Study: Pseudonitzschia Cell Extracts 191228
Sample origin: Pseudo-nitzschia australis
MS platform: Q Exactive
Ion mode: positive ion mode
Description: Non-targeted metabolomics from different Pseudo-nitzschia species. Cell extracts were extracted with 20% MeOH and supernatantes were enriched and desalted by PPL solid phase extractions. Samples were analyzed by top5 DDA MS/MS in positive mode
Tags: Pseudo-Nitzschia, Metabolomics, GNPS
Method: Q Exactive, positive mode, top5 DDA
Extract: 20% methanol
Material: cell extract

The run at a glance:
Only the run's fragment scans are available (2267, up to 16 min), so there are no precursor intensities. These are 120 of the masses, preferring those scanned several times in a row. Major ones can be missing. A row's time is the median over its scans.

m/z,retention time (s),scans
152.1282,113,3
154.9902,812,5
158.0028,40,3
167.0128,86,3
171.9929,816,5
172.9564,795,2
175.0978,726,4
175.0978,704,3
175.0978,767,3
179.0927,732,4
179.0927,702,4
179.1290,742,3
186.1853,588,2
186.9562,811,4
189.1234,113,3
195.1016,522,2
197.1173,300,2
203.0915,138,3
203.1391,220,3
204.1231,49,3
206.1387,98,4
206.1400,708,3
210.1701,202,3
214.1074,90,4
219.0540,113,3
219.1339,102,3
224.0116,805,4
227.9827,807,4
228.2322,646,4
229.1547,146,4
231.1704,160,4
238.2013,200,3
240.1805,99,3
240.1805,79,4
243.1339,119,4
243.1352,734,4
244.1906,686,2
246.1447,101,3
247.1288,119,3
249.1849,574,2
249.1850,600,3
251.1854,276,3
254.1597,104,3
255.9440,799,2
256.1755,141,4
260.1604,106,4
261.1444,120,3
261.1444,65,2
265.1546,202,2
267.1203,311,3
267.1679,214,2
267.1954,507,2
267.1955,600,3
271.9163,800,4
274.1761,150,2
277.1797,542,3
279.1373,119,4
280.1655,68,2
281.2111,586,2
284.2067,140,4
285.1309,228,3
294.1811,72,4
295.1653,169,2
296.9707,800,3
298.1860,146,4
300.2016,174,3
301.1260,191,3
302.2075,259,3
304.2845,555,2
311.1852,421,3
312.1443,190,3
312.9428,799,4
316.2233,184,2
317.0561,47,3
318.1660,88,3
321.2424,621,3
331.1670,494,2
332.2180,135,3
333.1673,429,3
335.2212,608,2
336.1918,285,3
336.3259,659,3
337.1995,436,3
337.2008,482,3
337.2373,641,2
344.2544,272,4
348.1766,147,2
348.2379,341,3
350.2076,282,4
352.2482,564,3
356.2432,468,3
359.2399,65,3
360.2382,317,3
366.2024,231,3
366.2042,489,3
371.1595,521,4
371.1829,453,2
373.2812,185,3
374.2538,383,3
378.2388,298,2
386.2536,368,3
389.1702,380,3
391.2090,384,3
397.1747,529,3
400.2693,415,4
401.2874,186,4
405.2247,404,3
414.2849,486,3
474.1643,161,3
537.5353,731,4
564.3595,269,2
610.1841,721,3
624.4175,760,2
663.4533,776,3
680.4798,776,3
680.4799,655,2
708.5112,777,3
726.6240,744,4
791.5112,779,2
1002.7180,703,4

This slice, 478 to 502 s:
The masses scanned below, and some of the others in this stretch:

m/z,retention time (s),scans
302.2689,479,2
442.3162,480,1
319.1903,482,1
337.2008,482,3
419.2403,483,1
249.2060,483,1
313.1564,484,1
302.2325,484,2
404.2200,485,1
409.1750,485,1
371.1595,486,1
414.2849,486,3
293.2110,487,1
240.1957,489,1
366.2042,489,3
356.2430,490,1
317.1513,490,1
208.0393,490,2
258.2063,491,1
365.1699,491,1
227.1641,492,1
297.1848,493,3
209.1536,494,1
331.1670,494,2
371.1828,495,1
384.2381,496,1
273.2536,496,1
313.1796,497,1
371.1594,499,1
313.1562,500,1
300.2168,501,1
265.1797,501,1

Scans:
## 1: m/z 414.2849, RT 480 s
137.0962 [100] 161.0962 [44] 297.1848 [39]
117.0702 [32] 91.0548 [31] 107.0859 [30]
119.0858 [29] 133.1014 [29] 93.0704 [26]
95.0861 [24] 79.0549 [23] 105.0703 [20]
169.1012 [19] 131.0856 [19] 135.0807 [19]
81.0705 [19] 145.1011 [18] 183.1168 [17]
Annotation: Composition C22H40NO6+; not identified further.
Peak assignments:
- m/z 297.1848 C20H25O2+
- m/z 183.1168 C14H15+
- m/z 169.1012 C13H13+
- m/z 161.0962 C11H13O+
- m/z 145.1011 C11H13+
- m/z 137.0962 C9H13O+
- m/z 135.0807 C9H11O+
- m/z 133.1014 C10H13+
- m/z 131.0856 C10H11+
- m/z 119.0858 C9H11+
- m/z 117.0702 C9H9+
- m/z 107.0859 C8H11+
- m/z 105.0703 C8H9+
- m/z 95.0861 C7H11+
- m/z 93.0704 C7H9+
- m/z 91.0548 C7H7+
- m/z 81.0705 C6H9+
- m/z 79.0549 C6H7+

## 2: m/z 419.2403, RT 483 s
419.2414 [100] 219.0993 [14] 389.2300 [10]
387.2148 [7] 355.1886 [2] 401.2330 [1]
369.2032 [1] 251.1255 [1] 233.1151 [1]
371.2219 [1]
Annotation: Ion formula probably C22H36NaO6+.
Peak assignments:
- m/z 419.2414 C22H36NaO6+ (precursor)
- m/z 389.2300 C21H34NaO5+ (loss of CH2O)
- m/z 387.2148 C21H32NaO5+ (loss of CH4O)
- m/z 219.0993 C11H16NaO3+

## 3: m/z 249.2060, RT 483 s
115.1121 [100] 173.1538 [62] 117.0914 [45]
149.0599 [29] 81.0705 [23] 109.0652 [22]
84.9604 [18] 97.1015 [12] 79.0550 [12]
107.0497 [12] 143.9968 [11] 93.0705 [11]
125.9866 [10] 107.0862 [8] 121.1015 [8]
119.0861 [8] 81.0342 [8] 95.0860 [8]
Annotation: Likely formula C13H28O4 ([M+H]+, ion C13H29O4+).
Peak assignments:
- m/z 173.1538 C10H21O2+ (loss of C3H8O2)
- m/z 121.1015 C9H13+
- m/z 119.0861 C9H11+
- m/z 117.0914 C6H13O2+ (loss of C7H16O2)
- m/z 115.1121 C7H15O+ (loss of C6H14O3)
- m/z 109.0652 C7H9O+
- m/z 107.0862 C8H11+
- m/z 97.1015 C7H13+
- m/z 95.0860 C7H11+
- m/z 93.0705 C7H9+
- m/z 81.0705 C6H9+
- m/z 81.0342 C5H5O+
- m/z 79.0550 C6H7+

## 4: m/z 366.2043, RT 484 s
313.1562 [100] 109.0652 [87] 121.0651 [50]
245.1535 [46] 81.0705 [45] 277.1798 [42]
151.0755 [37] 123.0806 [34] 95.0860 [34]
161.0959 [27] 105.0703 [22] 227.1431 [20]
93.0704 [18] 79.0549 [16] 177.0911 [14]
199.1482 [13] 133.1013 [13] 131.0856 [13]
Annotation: Composition C17H33ClNO5+; not identified further. Another ion of the same compound would help confirm this.
Peak assignments:
- m/z 313.1562 C17H26ClO3+ (loss of 2 H2O + NH3)
- m/z 199.1482 C15H19+
- m/z 177.0911 C11H13O2+
- m/z 161.0959 C11H13O+
- m/z 151.0755 C9H11O2+
- m/z 133.1013 C10H13+
- m/z 131.0856 C10H11+
- m/z 123.0806 C8H11O+
- m/z 121.0651 C8H9O+
- m/z 109.0652 C7H9O+
- m/z 105.0703 C8H9+
- m/z 95.0860 C7H11+
- m/z 93.0704 C7H9+
- m/z 81.0705 C6H9+
- m/z 79.0549 C6H7+

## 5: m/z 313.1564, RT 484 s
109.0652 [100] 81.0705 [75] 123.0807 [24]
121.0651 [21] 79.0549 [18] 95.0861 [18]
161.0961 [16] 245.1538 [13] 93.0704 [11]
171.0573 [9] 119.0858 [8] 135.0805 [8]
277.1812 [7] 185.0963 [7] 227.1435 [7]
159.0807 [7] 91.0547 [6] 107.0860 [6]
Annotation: Small ions: 161.0961 C11H13O+, 135.0805 C9H11O+, 123.0807 C8H11O+, 121.0651 C8H9O+, 119.0858 C9H11+, 109.0652 C7H9O+, 107.0860 C8H11+, 95.0861 C7H11+, 93.0704 C7H9+, 91.0547 C7H7+. No confident formula. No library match.

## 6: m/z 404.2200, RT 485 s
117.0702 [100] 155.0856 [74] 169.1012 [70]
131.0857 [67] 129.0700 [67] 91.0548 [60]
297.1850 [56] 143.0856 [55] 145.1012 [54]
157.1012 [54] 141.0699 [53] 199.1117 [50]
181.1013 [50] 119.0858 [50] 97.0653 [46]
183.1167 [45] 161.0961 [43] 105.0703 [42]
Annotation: Composition C20H35ClNO5+; not identified further. Another ion of the same compound would help confirm this.
Peak assignments:
- m/z 297.1850 C17H28ClNO+•
- m/z 199.1117 C14H15O+
- m/z 183.1167 C14H15+
- m/z 181.1013 C14H13+
- m/z 169.1012 C13H13+
- m/z 161.0961 C11H13O+
- m/z 157.1012 C12H13+
- m/z 155.0856 C12H11+
- m/z 145.1012 C11H13+
- m/z 143.0856 C11H11+
- m/z 141.0699 C11H9+
- m/z 131.0857 C10H11+
- m/z 129.0700 C10H9+
- m/z 119.0858 C9H11+
- m/z 117.0702 C9H9+
- m/z 105.0703 C8H9+
- m/z 97.0653 C6H9O+
- m/z 91.0548 C7H7+

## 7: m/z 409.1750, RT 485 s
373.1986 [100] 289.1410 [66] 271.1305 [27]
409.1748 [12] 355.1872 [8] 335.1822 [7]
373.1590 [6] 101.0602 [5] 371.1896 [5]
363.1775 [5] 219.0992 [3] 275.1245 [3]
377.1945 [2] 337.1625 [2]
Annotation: Likely formula C20H31ClO5 ([M+Na]+, ion C20H31ClNaO5+).
Peak assignments:
- m/z 409.1748 C20H31ClNaO5+ (precursor)
- m/z 373.1986 C20H30NaO5+ (loss of HCl)
- m/z 289.1410 C15H22NaO4+ (loss of C5H9ClO)
- m/z 101.0602 C5H9O2+

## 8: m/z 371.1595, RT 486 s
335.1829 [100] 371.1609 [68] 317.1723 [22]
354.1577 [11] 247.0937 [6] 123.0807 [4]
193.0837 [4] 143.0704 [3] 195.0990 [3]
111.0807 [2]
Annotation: Likely formula C17H29ClO5 ([M+Na]+, ion C17H29ClNaO5+).
Peak assignments:
- m/z 371.1609 C17H29ClNaO5+ (precursor)
- m/z 335.1829 C17H28NaO5+ (loss of HCl)
- m/z 123.0807 C8H11O+

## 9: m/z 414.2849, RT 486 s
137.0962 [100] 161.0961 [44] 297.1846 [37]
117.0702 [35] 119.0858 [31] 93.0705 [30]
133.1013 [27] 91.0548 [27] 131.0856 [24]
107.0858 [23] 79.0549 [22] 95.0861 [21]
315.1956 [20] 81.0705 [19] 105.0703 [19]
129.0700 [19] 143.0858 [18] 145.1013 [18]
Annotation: Likely formula C22H36O6 ([M+NH4]+, ion C22H40NO6+).
Peak assignments:
- m/z 315.1956 C20H27O3+
- m/z 297.1846 C20H25O2+
- m/z 161.0961 C11H13O+
- m/z 145.1013 C11H13+
- m/z 143.0858 C11H11+
- m/z 137.0962 C9H13O+
- m/z 133.1013 C10H13+
- m/z 131.0856 C10H11+
- m/z 129.0700 C10H9+
- m/z 119.0858 C9H11+
- m/z 117.0702 C9H9+
- m/z 107.0858 C8H11+
- m/z 105.0703 C8H9+
- m/z 95.0861 C7H11+
- m/z 93.0705 C7H9+
- m/z 91.0548 C7H7+
- m/z 81.0705 C6H9+
- m/z 79.0549 C6H7+

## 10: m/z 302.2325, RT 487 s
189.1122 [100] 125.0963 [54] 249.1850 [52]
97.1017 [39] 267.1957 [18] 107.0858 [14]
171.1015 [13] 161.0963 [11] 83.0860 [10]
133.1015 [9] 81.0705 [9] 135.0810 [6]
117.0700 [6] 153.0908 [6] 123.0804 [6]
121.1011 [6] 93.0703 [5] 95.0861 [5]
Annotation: Composition C16H32NO4+; not identified further.
Peak assignments:
- m/z 267.1957 C16H27O3+ (loss of H2O + NH3)
- m/z 249.1850 C16H25O2+ (loss of 2 H2O + NH3)
- m/z 189.1122 C9H17O4+ (loss of C7H15N)
- m/z 171.1015 C9H15O3+ (loss of C7H17NO)
- m/z 161.0963 C11H13O+
- m/z 153.0908 C9H13O2+
- m/z 135.0810 C9H11O+
- m/z 133.1015 C10H13+
- m/z 125.0963 C8H13O+ (loss of C8H19NO3)
- m/z 123.0804 C8H11O+
- m/z 121.1011 C9H13+
- m/z 117.0700 C9H9+
- m/z 107.0858 C8H11+
- m/z 97.1017 C7H13+
- m/z 95.0861 C7H11+
- m/z 93.0703 C7H9+
- m/z 83.0860 C6H11+
- m/z 81.0705 C6H9+

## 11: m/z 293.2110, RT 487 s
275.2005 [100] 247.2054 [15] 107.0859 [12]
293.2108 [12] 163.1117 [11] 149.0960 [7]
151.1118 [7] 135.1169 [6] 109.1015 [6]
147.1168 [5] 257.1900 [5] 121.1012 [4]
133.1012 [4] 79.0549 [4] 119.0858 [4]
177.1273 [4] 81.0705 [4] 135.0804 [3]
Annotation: Composition C18H29O3+; not identified further.
Peak assignments:
- m/z 293.2108 C18H29O3+ (precursor)
- m/z 275.2005 C18H27O2+ (loss of H2O)
- m/z 257.1900 C18H25O+ (loss of 2 H2O)
- m/z 247.2054 C17H27O+ (loss of CH2O2)
- m/z 163.1117 C11H15O+ (loss of C7H14O2)
- m/z 151.1118 C10H15O+ (loss of C8H14O2)
- m/z 149.0960 C10H13O+ (loss of C8H16O2)
- m/z 147.1168 C11H15+ (loss of C7H14O3)
- m/z 135.1169 C10H15+ (loss of C8H14O3)
- m/z 133.1012 C10H13+ (loss of C8H16O3)
- m/z 121.1012 C9H13+ (loss of C9H16O3)
- m/z 119.0858 C9H11+ (loss of C9H18O3)
- m/z 109.1015 C8H13+ (loss of C10H16O3)
- m/z 107.0859 C8H11+ (loss of C10H18O3)
- m/z 79.0549 C6H7+

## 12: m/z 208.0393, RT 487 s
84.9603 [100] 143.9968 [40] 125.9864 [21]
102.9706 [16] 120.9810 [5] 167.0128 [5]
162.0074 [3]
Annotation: Reads as calcium adduct ion (CaC7H10N3O2+).

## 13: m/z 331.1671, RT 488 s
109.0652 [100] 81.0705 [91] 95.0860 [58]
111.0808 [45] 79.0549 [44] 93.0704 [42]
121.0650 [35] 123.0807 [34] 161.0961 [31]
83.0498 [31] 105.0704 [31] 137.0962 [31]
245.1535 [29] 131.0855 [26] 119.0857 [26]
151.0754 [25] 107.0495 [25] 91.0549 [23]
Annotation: Composition C18H28KO3+; not identified further. Another ion of the same compound would help confirm this.
Peak assignments:
- m/z 245.1535 C16H21O2+
- m/z 161.0961 C11H13O+ (loss of C7H15KO2)
- m/z 151.0754 C9H11O2+ (loss of C9H17KO)
- m/z 137.0962 C9H13O+ (loss of C9H15KO2)
- m/z 131.0855 C10H11+
- m/z 123.0807 C8H11O+
- m/z 121.0650 C8H9O+
- m/z 119.0857 C9H11+
- m/z 111.0808 C7H11O+
- m/z 109.0652 C7H9O+
- m/z 107.0495 C7H7O+
- m/z 105.0704 C8H9+
- m/z 95.0860 C7H11+
- m/z 93.0704 C7H9+
- m/z 91.0549 C7H7+
- m/z 83.0498 C5H7O+
- m/z 81.0705 C6H9+
- m/z 79.0549 C6H7+

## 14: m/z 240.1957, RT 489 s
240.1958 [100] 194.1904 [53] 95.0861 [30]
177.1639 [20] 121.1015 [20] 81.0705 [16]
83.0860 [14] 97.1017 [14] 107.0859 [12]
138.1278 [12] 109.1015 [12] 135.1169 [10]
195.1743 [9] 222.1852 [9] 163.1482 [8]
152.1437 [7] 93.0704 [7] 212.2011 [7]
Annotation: Composition C14H26NO2+; not identified further.
Peak assignments:
- m/z 240.1958 C14H26NO2+ (precursor)
- m/z 222.1852 C14H24NO+ (loss of H2O)
- m/z 212.2011 C13H26NO+ (loss of CO)
- m/z 195.1743 C13H23O+ (loss of CH3NO)
- m/z 194.1904 C13H24N+ (loss of CH2O2)
- m/z 177.1639 C13H21+ (loss of CH5NO2)
- m/z 163.1482 C12H19+ (loss of C2H7NO2)
- m/z 152.1437 C10H18N+ (loss of C4H8O2)
- m/z 138.1278 C9H16N+ (loss of C5H10O2)
- m/z 135.1169 C10H15+ (loss of C4H11NO2)
- m/z 121.1015 C9H13+ (loss of C5H13NO2)
- m/z 109.1015 C8H13+ (loss of C6H13NO2)
- m/z 107.0859 C8H11+ (loss of C6H15NO2)
- m/z 97.1017 C7H13+ (loss of C7H13NO2)
- m/z 95.0861 C7H11+ (loss of C7H15NO2)
- m/z 93.0704 C7H9+ (loss of C7H17NO2)
- m/z 83.0860 C6H11+ (loss of C8H15NO2)
- m/z 81.0705 C6H9+ (loss of C8H17NO2)

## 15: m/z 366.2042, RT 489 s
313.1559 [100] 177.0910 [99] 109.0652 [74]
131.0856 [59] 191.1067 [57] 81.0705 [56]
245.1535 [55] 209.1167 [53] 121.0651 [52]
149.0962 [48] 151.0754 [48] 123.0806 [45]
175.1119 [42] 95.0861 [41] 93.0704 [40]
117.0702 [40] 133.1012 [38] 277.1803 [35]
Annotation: Comes out with scan 8, and the two masses fit one molecule, C17H29ClO5, as [M+Na]+ there and [M+NH4]+ here. So this ion is probably C17H33ClNO5+.
Peak assignments:
- m/z 191.1067 C12H15O2+
- m/z 177.0910 C11H13O2+
- m/z 175.1119 C12H15O+
- m/z 151.0754 C9H11O2+
- m/z 149.0962 C10H13O+
- m/z 133.1012 C10H13+
- m/z 131.0856 C10H11+
- m/z 123.0806 C8H11O+
- m/z 121.0651 C8H9O+
- m/z 117.0702 C9H9+
- m/z 109.0652 C7H9O+
- m/z 95.0861 C7H11+
- m/z 93.0704 C7H9+
- m/z 81.0705 C6H9+

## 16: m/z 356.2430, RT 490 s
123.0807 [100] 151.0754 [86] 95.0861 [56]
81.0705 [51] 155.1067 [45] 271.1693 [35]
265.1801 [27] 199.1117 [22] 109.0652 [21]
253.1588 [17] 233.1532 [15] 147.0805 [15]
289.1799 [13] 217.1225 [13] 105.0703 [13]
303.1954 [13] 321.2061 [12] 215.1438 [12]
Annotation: Likely formula C19H30O5 ([M+NH4]+, ion C19H34NO5+).
Peak assignments:
- m/z 321.2061 C19H29O4+ (loss of H2O + NH3)
- m/z 303.1954 C19H27O3+ (loss of 2 H2O + NH3)
- m/z 289.1799 C18H25O3+
- m/z 271.1693 C18H23O2+
- m/z 265.1801 C16H25O3+ (loss of C3H9NO2)
- m/z 253.1588 C18H21O+
- m/z 155.1067 C9H15O2+
- m/z 151.0754 C9H11O2+
- m/z 147.0805 C10H11O+
- m/z 123.0807 C8H11O+
- m/z 109.0652 C7H9O+
- m/z 105.0703 C8H9+
- m/z 95.0861 C7H11+
- m/z 81.0705 C6H9+

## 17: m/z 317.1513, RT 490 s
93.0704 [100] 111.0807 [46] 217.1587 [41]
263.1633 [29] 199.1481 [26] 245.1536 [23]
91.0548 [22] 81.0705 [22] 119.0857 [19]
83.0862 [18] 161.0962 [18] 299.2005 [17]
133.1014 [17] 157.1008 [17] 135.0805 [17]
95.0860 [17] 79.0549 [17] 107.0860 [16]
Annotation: Small ions: 135.0805 C9H11O+, 133.1014 C10H13+, 119.0857 C9H11+, 111.0807 C7H11O+, 107.0860 C8H11+, 95.0860 C7H11+, 93.0704 C7H9+, 91.0548 C7H7+, 83.0862 C6H11+, 81.0705 C6H9+. Commonly read as 91.0548 (benzyl or tropylium), though other structures fit. Tentative formulas, best first: C20H22NaO2+, score 0.11. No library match.

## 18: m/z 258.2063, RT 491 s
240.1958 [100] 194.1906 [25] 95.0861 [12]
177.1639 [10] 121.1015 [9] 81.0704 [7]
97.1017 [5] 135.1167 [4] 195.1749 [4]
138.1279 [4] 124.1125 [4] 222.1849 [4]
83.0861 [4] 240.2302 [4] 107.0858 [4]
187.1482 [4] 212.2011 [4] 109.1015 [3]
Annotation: Likely formula C14H27NO3 ([M+H]+, ion C14H28NO3+).
Peak assignments:
- m/z 240.1958 C14H26NO2+ (loss of H2O)
- m/z 195.1749 C13H23O+ (loss of CH5NO2)
- m/z 194.1906 C13H24N+ (loss of CH2O2 + H2O)
- m/z 177.1639 C13H21+
- m/z 138.1279 C9H16N+ (loss of C5H12O3)
- m/z 135.1167 C10H15+
- m/z 121.1015 C9H13+
- m/z 97.1017 C7H13+ (loss of C7H15NO3)
- m/z 95.0861 C7H11+ (loss of C7H17NO3)
- m/z 81.0704 C6H9+ (loss of C8H19NO3)
Structure candidates for C14H27NO3 [M+H]+, most likely first:
- 0.12 14-amino-14-oxotetradecanoic acid, NC(=O)CCCCCCCCCCCCC(=O)O (in silico)
- 0.06 14-amino-7-oxotetradecanoic acid, NCCCCCCCC(=O)CCCCCC(=O)O
- 0.82 none of these

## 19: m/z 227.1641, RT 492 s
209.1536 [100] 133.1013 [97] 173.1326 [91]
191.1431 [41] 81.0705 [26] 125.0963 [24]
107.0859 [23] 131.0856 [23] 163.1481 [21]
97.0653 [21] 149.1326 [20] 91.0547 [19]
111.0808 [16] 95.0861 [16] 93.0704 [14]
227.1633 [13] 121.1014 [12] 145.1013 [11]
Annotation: Composition C13H23O3+; not identified further.
Peak assignments:
- m/z 227.1633 C13H23O3+ (precursor)
- m/z 209.1536 C13H21O2+ (loss of H2O)
- m/z 191.1431 C13H19O+ (loss of 2 H2O)
- m/z 173.1326 C13H17+ (loss of 3 H2O)
- m/z 163.1481 C12H19+ (loss of CH2O2 + H2O)
- m/z 149.1326 C11H17+ (loss of C2H6O3)
- m/z 145.1013 C11H13+
- m/z 133.1013 C10H13+
- m/z 131.0856 C10H11+
- m/z 125.0963 C8H13O+ (loss of C5H10O2)
- m/z 121.1014 C9H13+ (loss of C4H10O3)
- m/z 111.0808 C7H11O+ (loss of C6H12O2)
- m/z 107.0859 C8H11+ (loss of C5H12O3)
- m/z 97.0653 C6H9O+ (loss of C7H14O2)
- m/z 95.0861 C7H11+ (loss of C6H12O3)
- m/z 93.0704 C7H9+ (loss of C6H14O3)
- m/z 91.0547 C7H7+
- m/z 81.0705 C6H9+ (loss of C7H14O3)

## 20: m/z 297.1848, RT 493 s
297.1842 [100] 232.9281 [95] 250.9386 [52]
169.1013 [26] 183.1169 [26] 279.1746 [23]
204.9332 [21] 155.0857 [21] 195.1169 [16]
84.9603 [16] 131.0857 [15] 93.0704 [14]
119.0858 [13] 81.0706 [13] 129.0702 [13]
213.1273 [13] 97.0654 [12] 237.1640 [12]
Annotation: Ion formula probably C20H25O2+.
Peak assignments:
- m/z 297.1842 C20H25O2+ (precursor)
- m/z 279.1746 C20H23O+ (loss of H2O)
- m/z 237.1640 C18H21+ (loss of C2H4O2)
- m/z 213.1273 C15H17O+ (loss of C5H8O)
- m/z 195.1169 C15H15+ (loss of C5H10O2)
- m/z 183.1169 C14H15+ (loss of C6H10O2)
- m/z 169.1013 C13H13+ (loss of C7H12O2)
- m/z 155.0857 C12H11+ (loss of C8H14O2)
- m/z 131.0857 C10H11+ (loss of C10H14O2)
- m/z 129.0702 C10H9+ (loss of C10H16O2)
- m/z 119.0858 C9H11+ (loss of C11H14O2)
- m/z 97.0654 C6H9O+
- m/z 93.0704 C7H9+
- m/z 81.0706 C6H9+

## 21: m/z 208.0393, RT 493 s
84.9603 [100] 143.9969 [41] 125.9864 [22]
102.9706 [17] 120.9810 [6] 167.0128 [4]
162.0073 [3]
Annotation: Reads as calcium adduct ion (CaC7H10N3O2+).

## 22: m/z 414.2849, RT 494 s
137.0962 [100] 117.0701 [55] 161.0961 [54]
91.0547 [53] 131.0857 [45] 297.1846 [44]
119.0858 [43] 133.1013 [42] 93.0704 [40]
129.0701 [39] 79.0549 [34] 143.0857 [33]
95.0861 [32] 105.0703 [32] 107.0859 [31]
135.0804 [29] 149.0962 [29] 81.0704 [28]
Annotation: Likely formula C22H36O6 ([M+NH4]+, ion C22H40NO6+).
Peak assignments:
- m/z 297.1846 C20H25O2+
- m/z 161.0961 C11H13O+
- m/z 149.0962 C10H13O+
- m/z 143.0857 C11H11+
- m/z 137.0962 C9H13O+
- m/z 135.0804 C9H11O+
- m/z 133.1013 C10H13+
- m/z 131.0857 C10H11+
- m/z 129.0701 C10H9+
- m/z 119.0858 C9H11+
- m/z 117.0701 C9H9+
- m/z 107.0859 C8H11+
- m/z 105.0703 C8H9+
- m/z 95.0861 C7H11+
- m/z 93.0704 C7H9+
- m/z 91.0547 C7H7+
- m/z 81.0704 C6H9+
- m/z 79.0549 C6H7+

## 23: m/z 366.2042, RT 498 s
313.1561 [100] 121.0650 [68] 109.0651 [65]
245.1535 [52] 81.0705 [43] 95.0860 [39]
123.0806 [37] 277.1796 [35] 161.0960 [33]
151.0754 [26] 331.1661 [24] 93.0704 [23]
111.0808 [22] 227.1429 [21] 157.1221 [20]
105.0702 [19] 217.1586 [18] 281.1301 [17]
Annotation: This mass peaks at the same time as that of scan 8, and the two masses fit one molecule, C17H29ClO5, as [M+Na]+ there and [M+NH4]+ here. So this ion is probably C17H33ClNO5+.
Peak assignments:
- m/z 281.1301 C16H22ClO2+
- m/z 217.1586 C15H21O+
- m/z 161.0960 C11H13O+
- m/z 157.1221 C9H17O2+
- m/z 151.0754 C9H11O2+
- m/z 123.0806 C8H11O+
- m/z 121.0650 C8H9O+
- m/z 111.0808 C7H11O+
- m/z 109.0651 C7H9O+
- m/z 105.0702 C8H9+
- m/z 95.0860 C7H11+
- m/z 93.0704 C7H9+
- m/z 81.0705 C6H9+

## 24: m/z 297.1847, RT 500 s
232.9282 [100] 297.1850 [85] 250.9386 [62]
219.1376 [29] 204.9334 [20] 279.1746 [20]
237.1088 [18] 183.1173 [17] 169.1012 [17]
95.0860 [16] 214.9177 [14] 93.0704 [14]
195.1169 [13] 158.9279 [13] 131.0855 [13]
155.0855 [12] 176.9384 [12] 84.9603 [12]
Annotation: Ion formula probably C20H25O2+.

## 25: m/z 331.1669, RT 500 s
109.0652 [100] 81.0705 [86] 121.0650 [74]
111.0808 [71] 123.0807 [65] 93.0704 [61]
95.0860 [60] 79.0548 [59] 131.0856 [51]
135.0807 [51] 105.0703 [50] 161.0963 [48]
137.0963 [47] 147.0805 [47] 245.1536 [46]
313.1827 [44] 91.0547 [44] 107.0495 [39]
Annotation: Tentative formulas, best first: C16H28O5P+, score 0.67; C21H24NaO2+, score 0.09. Top candidate: [M+H]+ of C16H27O5P. Assuming C16H28O5P+: peaks explained: 245.1536 C16H21O2+, 161.0963 C11H13O+, 147.0805 C10H11O+, 137.0963 C9H13O+, 135.0807 C9H11O+, 131.0856 C10H11+, 123.0807 C8H11O+, 121.0650 C8H9O+, 111.0808 C7H11O+, 109.0652 C7H9O+, 107.0495 C7H7O+, 105.0703 C8H9+, 95.0860 C7H11+, 93.0704 C7H9+, 91.0547 C7H7+, 81.0705 C6H9+, 79.0548 C6H7+. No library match.

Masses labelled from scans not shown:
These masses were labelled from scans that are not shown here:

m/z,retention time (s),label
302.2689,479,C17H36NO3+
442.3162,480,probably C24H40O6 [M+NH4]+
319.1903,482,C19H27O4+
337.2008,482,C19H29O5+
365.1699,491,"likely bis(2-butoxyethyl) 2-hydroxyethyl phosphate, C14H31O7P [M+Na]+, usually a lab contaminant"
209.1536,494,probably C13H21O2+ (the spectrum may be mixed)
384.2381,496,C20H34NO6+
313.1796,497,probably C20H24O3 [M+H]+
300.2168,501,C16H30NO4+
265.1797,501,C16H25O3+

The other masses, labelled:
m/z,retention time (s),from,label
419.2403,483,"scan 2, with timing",probably [M+Na]+ of the molecule that gives 414.2849 (C22H36O6)
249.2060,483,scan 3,probably C13H28O4 [M+H]+
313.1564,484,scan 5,unlabelled
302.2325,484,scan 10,C16H32NO4+
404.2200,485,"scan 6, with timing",probably [M+NH4]+ of the molecule that gives 409.1750 (C20H31ClO5)
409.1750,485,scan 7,probably C20H31ClO5 [M+Na]+
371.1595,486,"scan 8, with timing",probably [M+Na]+ of the molecule that gives 366.2042 (C17H29ClO5)
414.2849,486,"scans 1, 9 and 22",probably C22H36O6 [M+NH4]+
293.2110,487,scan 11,C18H29O3+
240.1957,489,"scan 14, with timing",probably [M+H-H2O]+ of the molecule that gives 258.2063 (C14H27NO3)
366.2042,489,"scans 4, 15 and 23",probably C17H29ClO5 [M+NH4]+
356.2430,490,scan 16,probably C19H30O5 [M+NH4]+
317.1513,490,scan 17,unlabelled
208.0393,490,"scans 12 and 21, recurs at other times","probably a calcium adduct ion (perhaps background, or a peak's tail)"
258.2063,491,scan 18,probably C14H27NO3 [M+H]+
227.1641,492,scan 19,C13H23O3+
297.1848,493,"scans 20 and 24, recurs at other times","tentatively C20H25O2+ (perhaps background, or a peak's tail)"
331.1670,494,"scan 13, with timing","probably C18H28KO3+, though it may just be [M+H-H2O]+ of the molecule that gives 366.2042 (C17H29ClO5)"
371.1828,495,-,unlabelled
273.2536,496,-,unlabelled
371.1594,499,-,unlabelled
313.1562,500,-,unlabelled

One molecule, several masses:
- At 485 s, 2 masses probably come from one molecule, C20H31ClO5: 409.1750 [M+Na]+ and 404.2200 [M+NH4]+.
- At 486 s, 2 masses probably come from one molecule, C22H36O6: 414.2849 [M+NH4]+ and 419.2403 [M+Na]+.
- At 489 s, 2 masses probably come from one molecule, C17H29ClO5: 366.2042 [M+NH4]+ and 371.1595 [M+Na]+.
- At 491 s, 2 masses probably come from one molecule, C14H27NO3: 258.2063 [M+H]+ and 240.1957 [M+H-H2O]+.